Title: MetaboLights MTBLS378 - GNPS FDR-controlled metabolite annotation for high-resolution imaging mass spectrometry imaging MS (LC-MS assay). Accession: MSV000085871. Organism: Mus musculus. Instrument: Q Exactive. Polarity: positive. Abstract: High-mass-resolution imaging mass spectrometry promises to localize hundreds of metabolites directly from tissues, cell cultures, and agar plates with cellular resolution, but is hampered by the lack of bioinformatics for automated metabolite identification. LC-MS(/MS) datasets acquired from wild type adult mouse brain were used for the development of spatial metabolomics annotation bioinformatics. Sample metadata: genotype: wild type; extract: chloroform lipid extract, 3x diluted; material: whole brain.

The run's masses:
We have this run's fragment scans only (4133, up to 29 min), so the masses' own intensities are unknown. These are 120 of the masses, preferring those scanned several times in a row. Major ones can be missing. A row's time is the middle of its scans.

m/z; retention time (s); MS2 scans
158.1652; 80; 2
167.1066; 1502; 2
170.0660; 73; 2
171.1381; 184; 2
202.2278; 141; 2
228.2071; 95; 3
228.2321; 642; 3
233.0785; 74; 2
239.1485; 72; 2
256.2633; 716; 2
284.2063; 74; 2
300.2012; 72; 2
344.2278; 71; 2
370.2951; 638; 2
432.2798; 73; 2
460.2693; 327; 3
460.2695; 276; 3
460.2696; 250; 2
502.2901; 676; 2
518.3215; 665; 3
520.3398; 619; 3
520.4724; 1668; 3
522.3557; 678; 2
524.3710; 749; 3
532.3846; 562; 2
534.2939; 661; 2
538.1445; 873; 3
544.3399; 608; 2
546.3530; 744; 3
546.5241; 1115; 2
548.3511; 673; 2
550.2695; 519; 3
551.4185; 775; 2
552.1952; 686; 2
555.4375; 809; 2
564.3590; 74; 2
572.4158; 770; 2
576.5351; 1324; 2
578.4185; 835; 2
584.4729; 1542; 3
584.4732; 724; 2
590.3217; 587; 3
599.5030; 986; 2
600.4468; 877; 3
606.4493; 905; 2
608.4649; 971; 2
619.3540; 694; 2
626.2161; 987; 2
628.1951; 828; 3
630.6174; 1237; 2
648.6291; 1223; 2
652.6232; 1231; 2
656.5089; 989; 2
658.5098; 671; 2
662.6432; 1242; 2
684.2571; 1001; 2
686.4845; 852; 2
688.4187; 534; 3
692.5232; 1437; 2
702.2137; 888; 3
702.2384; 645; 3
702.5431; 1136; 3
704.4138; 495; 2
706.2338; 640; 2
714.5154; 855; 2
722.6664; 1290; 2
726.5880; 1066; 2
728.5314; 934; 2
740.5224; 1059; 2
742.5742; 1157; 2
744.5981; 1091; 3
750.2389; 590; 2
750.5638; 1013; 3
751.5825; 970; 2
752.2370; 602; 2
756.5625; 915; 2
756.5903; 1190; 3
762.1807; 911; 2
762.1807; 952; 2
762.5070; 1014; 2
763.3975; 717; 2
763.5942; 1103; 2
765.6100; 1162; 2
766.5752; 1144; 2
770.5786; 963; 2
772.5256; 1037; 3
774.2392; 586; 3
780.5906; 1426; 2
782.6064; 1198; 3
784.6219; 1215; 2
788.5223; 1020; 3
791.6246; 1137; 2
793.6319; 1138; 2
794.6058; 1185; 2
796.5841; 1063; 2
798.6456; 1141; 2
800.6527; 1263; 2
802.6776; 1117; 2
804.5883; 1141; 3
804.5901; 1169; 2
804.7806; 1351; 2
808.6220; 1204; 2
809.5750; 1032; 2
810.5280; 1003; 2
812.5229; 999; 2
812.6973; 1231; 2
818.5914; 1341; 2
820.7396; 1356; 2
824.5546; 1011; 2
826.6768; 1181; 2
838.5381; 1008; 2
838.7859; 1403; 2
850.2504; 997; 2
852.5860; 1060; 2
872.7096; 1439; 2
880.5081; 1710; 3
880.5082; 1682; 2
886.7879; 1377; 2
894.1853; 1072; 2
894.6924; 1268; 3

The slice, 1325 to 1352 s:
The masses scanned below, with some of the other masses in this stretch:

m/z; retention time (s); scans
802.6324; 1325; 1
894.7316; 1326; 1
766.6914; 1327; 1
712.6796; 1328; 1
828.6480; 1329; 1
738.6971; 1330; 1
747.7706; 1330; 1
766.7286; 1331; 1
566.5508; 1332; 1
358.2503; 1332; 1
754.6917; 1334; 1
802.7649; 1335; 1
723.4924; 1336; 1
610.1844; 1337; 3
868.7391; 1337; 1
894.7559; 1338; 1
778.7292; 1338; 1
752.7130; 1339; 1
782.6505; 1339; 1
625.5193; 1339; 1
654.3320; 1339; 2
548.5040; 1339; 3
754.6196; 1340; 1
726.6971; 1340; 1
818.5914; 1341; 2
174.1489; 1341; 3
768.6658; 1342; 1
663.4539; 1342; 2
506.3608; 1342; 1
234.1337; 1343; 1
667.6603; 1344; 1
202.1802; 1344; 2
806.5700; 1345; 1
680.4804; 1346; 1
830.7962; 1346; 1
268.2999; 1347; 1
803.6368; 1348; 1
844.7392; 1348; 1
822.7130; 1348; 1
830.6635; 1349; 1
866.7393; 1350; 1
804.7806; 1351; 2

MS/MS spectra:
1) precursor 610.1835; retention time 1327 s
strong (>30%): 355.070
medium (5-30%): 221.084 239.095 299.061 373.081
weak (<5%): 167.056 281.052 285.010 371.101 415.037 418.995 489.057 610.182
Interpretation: Reads as siloxane background ion.

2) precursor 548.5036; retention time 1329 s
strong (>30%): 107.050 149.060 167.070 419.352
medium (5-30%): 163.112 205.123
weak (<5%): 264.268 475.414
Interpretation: [M+NH4]+ of C35H62O3; probably Irganox 1076, CCCCCCCCCCCCCCCCCCOC(=O)CCc1cc(C(C)(C)C)c(O)c(C(C)(C)C)c1 or a near isomer.
Peak formulas, by exact mass: 107.050 = C7H7O+ | 149.060 = C9H9O2+ | 163.112 = C11H15O+ | 167.070 = C9H11O3+ | 205.123 = C13H17O2+ | 419.352 = C27H47O3+ | 475.414 = C31H55O3+

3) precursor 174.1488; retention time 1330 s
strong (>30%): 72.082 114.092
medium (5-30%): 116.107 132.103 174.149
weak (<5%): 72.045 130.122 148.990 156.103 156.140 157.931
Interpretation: Ion C9H20NO2+, likely [M+H]+ of C9H19NO2; structure open.
Chance of each structure for C9H19NO2 [M+H]+: 14% CC(=O)CC(C)NC(C)(C)CO (in silico) | 86% something else
Peak formulas, by exact mass: 72.045 = C3H6NO+ | 72.082 = C4H10N+ | 114.092 = C6H12NO+ | 116.107 = C6H14NO+ | 132.103 = C6H14NO2+ | 174.149 = C9H20NO2+ (precursor)

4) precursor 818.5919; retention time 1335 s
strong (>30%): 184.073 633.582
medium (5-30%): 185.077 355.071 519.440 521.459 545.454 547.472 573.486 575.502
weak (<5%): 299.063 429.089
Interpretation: phosphatidylserine; PS 38:1; C44H84NO10P; [M+H]+. Only the total of carbons and double bonds is known.
Peak formulas, by exact mass: 519.440 = C33H59O4+ | 521.459 = C33H61O4+ | 547.472 = C35H63O4+ | 573.486 = C37H65O4+ | 575.502 = C37H67O4+ | 633.582 = C41H77O4+

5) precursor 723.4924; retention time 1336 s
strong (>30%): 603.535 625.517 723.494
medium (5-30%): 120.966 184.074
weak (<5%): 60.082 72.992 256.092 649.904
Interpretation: Ion C39H73NaO8P+, likely [M+Na]+ of C39H73O8P; structure open. Class: Glycerophospholipids.
Peak formulas, by exact mass: 603.535 = C37H72NaO4+ | 625.517 = C39H70NaO4+ | 723.494 = C39H73NaO8P+ (precursor)

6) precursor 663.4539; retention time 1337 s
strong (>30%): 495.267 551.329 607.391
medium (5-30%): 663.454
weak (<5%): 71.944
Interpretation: Likely Tris(2,4-di-tert-butylphenyl)phosphate, CC(C)(C)c1ccc(OP(=O)(Oc2ccc(C(C)(C)C)cc2C(C)(C)C)Oc2ccc(C(C)(C)C)cc2C(C)(C)C)c(C(C)(C)C)c1 (C42H63O4P, [M+H]+).
Chance of each structure for C42H63O4P [M+H]+: 78% Tris(2,4-di-tert-butylphenyl)phosphate, CC(C)(C)c1ccc(OP(=O)(Oc2ccc(C(C)(C)C)cc2C(C)(C)C)Oc2ccc(C(C)(C)C)cc2C(C)(C)C)c(C(C)(C)C)c1 | 22% something else
Peak formulas, by exact mass: 495.267 = C30H40O4P+ | 551.329 = C34H48O4P+ | 607.391 = C38H56O4P+ | 663.454 = C42H64O4P+ (precursor)

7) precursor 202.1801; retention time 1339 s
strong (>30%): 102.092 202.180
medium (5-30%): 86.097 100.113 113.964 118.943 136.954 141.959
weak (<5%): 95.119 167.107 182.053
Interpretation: Ion formula C11H24NO2+; adduct and structure open.

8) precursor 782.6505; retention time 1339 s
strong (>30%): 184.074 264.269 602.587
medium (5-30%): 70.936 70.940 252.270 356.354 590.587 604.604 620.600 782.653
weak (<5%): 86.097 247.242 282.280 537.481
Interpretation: Fragments are those of a hexosylceramide. Mass fits HexCer 18:1;O2/22:1, C46H87NO8, as [M+H]+.
Peak formulas, by exact mass: 264.269 = C18H34N+ | 282.280 = C18H36NO+ | 356.354 = C22H46NO2+ | 590.587 = C39H76NO2+ | 602.587 = C40H76NO2+ | 604.604 = C40H78NO2+ | 620.600 = C40H78NO3+ | 782.653 = C46H88NO8+ (precursor)

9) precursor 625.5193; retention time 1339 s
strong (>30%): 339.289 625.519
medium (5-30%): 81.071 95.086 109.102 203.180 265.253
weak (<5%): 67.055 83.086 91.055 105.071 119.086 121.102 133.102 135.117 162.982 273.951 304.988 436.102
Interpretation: Ion C41H69O4+, likely [M+H-H2O]+ of C41H70O5; structure open.
Peak formulas, by exact mass: 67.055 = C5H7+ | 83.086 = C6H11+ | 91.055 = C7H7+ | 95.086 = C7H11+ | 119.086 = C9H11+ | 133.102 = C10H13+ | 135.117 = C10H15+ | 203.180 = C15H23+ | 265.253 = C18H33O+ | 339.289 = C21H39O3+ | 625.519 = C41H69O4+ (precursor)

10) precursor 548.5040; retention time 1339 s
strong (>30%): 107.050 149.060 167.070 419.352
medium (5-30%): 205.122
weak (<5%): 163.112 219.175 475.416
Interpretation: [M+NH4]+ of C35H62O3; probably Irganox 1076, CCCCCCCCCCCCCCCCCCOC(=O)CCc1cc(C(C)(C)C)c(O)c(C(C)(C)C)c1 or a near isomer. Class: Fatty Acyls.
Peak formulas, by exact mass: 107.050 = C7H7O+ | 149.060 = C9H9O2+ | 163.112 = C11H15O+ | 167.070 = C9H11O3+ | 205.122 = C13H17O2+ | 419.352 = C27H47O3+ | 475.416 = C31H55O3+

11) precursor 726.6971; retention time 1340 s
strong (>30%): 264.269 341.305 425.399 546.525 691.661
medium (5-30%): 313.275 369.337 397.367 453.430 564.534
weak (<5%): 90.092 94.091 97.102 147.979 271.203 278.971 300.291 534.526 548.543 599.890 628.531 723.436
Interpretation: Ion formula C45H92NO5+; adduct and structure open. Class: Glycerolipids. This scan alone may not settle the call.
Peak formulas, by exact mass: 97.102 = C7H13+ | 264.269 = C18H34N+ | 300.291 = C18H38NO2+ | 313.275 = C19H37O3+ | 341.305 = C21H41O3+ | 369.337 = C23H45O3+ | 397.367 = C25H49O3+ | 425.399 = C27H53O3+ | 453.430 = C29H57O3+ | 691.661 = C45H87O4+

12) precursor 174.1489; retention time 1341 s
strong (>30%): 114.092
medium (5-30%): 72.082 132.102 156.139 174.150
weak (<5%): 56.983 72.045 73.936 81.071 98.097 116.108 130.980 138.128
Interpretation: Ion C9H20NO2+, likely [M+H]+ of C9H19NO2; structure open.
Chance of each structure for C9H19NO2 [M+H]+: 14% CC(=O)CC(C)NC(C)(C)CO (in silico) | 86% something else
Peak formulas, by exact mass: 72.045 = C3H6NO+ | 72.082 = C4H10N+ | 98.097 = C6H12N+ | 114.092 = C6H12NO+ | 116.108 = C6H14NO+ | 132.102 = C6H14NO2+ | 156.139 = C9H18NO+ | 174.150 = C9H20NO2+ (precursor)

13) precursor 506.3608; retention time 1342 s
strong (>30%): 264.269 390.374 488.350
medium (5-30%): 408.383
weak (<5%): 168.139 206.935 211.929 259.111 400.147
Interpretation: Likely the lipid CerP 26:1;O2 (C26H52NO6P, [M+H]+).
Peak formulas, by exact mass: 264.269 = C18H34N+ | 408.383 = C26H50NO2+ | 488.350 = C26H51NO5P+

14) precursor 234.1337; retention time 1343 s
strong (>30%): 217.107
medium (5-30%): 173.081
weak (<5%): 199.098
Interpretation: Ion formula C10H20NO5+; adduct and structure open.
Peak formulas, by exact mass: 173.081 = C8H13O4+ | 217.107 = C10H17O5+

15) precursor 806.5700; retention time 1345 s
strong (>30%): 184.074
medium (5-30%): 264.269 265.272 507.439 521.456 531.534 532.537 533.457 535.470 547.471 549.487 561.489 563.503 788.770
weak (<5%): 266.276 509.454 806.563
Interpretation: Level 3: PC 38:6 | C46H80NO8P | [M+H]+.
Peak formulas, by exact mass: 264.269 = C18H34N+ | 507.439 = C32H59O4+ | 521.456 = C33H61O4+ | 533.457 = C34H61O4+ | 535.470 = C34H63O4+ | 547.471 = C35H63O4+ | 549.487 = C35H65O4+ | 561.489 = C36H65O4+ | 563.503 = C36H67O4+ | 806.563 = C46H81NO8P+ (precursor)

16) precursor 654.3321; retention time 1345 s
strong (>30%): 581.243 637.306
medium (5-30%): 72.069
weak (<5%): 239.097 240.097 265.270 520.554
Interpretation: Tentatively CC(C)(C)c1ccc(OP2(=O)OCC3(CO2)COP(=O)(Oc2ccc(C(C)(C)C)cc2C(C)(C)C)OC3)c(C(C)(C)C)c1 (C33H50O8P2, [M+NH4]+). This scan alone may not settle the call.
Chance of each structure for C33H50O8P2 [M+NH4]+: 58% CC(C)(C)c1ccc(OP2(=O)OCC3(CO2)COP(=O)(Oc2ccc(C(C)(C)C)cc2C(C)(C)C)OC3)c(C(C)(C)C)c1 | 42% something else
Peak formulas, by exact mass: 581.243 = C29H43O8P2+ | 637.306 = C33H51O8P2+

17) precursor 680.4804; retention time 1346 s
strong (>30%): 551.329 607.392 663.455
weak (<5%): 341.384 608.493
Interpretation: Tentative composition C42H67NO4P+. Class: Organic phosphoric acids and derivatives.
Chance of each structure for C42H63O4P [M+NH4]+: 32% Tris(2,4-di-tert-butylphenyl)phosphate, CC(C)(C)c1ccc(OP(=O)(Oc2ccc(C(C)(C)C)cc2C(C)(C)C)Oc2ccc(C(C)(C)C)cc2C(C)(C)C)c(C(C)(C)C)c1 | 68% something else
Peak formulas, by exact mass: 551.329 = C34H48O4P+ | 607.392 = C38H56O4P+ | 663.455 = C42H64O4P+

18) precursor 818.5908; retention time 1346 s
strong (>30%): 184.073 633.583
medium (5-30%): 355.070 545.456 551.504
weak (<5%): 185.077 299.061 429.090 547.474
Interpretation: Fragments are those of a phosphatidylserine. Mass fits PS 38:1, C44H84NO10P, as [M+H]+. Sum composition; the individual chains are not resolved.
Peak formulas, by exact mass: 545.456 = C35H61O4+ | 551.504 = C35H67O4+ | 633.583 = C41H77O4+

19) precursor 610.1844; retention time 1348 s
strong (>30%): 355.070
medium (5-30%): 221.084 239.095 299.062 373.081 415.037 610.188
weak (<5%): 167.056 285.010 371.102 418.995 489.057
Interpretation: Reads as siloxane background ion.

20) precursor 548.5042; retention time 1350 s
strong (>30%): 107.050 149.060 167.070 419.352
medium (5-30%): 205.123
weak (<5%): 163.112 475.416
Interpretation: [M+NH4]+ of C35H62O3; probably Irganox 1076, CCCCCCCCCCCCCCCCCCOC(=O)CCc1cc(C(C)(C)C)c(O)c(C(C)(C)C)c1 or a near isomer. Class: Fatty Acyls.
Peak formulas, by exact mass: 107.050 = C7H7O+ | 149.060 = C9H9O2+ | 163.112 = C11H15O+ | 167.070 = C9H11O3+ | 205.123 = C13H17O2+ | 419.352 = C27H47O3+ | 475.416 = C31H55O3+

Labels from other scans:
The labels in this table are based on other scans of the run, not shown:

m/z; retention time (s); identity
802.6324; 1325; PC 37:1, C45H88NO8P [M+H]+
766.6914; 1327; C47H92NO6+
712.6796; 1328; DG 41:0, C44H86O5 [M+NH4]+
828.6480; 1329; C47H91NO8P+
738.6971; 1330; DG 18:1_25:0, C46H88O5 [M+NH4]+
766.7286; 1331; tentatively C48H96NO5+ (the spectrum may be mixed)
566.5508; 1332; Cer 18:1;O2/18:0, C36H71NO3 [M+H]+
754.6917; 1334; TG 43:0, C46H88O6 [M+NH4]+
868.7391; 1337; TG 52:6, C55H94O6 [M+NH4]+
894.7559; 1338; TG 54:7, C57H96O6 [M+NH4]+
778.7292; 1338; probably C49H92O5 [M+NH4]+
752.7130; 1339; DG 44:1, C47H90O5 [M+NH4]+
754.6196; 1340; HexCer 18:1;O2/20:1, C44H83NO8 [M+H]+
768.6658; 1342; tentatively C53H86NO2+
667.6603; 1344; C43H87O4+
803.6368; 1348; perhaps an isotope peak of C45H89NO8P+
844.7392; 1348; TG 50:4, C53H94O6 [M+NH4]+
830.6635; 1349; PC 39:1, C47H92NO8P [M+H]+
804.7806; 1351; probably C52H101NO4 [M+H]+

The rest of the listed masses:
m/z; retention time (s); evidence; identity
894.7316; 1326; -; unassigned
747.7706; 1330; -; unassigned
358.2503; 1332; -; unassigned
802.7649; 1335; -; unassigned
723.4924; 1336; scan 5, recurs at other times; probably C39H73O8P [M+Na]+ (perhaps background, or a peak's tail)
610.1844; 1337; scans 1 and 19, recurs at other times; probably a siloxane background ion (perhaps background, or a peak's tail)
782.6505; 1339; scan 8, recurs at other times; HexCer 18:1;O2/22:1, C46H87NO8 [M+H]+ (perhaps background, or a peak's tail)
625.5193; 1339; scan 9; probably C41H70O5 [M+H-H2O]+
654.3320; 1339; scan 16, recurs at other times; tentatively CC(C)(C)c1ccc(OP2(=O)OCC3(CO2)COP(=O)(Oc2ccc(C(C)(C)C)cc2C(C)(C)C)OC3)c(C(C)(C)C)c1, C33H50O8P2 [M+NH4]+, usually a lab contaminant (perhaps background, or a peak's tail)
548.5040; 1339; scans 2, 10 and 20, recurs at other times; likely Irganox 1076 or an isomer, C35H62O3 [M+NH4]+, usually a lab contaminant (perhaps background, or a peak's tail)
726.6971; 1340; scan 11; probably C45H92NO5+
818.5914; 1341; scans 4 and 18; PS 38:1, C44H84NO10P [M+H]+
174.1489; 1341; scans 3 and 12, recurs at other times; probably C9H19NO2 [M+H]+ (perhaps background, or a peak's tail)
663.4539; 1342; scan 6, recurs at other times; likely Tris(2,4-di-tert-butylphenyl)phosphate, C42H63O4P [M+H]+, usually a lab contaminant (perhaps background, or a peak's tail)
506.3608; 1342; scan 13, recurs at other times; likely CerP 26:1;O2, C26H52NO6P [M+H]+, often an added standard (perhaps background, or a peak's tail)
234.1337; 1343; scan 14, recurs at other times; C10H20NO5+ (perhaps background, or a peak's tail)
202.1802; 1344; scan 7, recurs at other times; probably C11H24NO2+ (perhaps background, or a peak's tail)
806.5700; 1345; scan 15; PC 38:6, C46H80NO8P [M+H]+
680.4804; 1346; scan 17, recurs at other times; tentatively C42H67NO4P+ (perhaps background, or a peak's tail)
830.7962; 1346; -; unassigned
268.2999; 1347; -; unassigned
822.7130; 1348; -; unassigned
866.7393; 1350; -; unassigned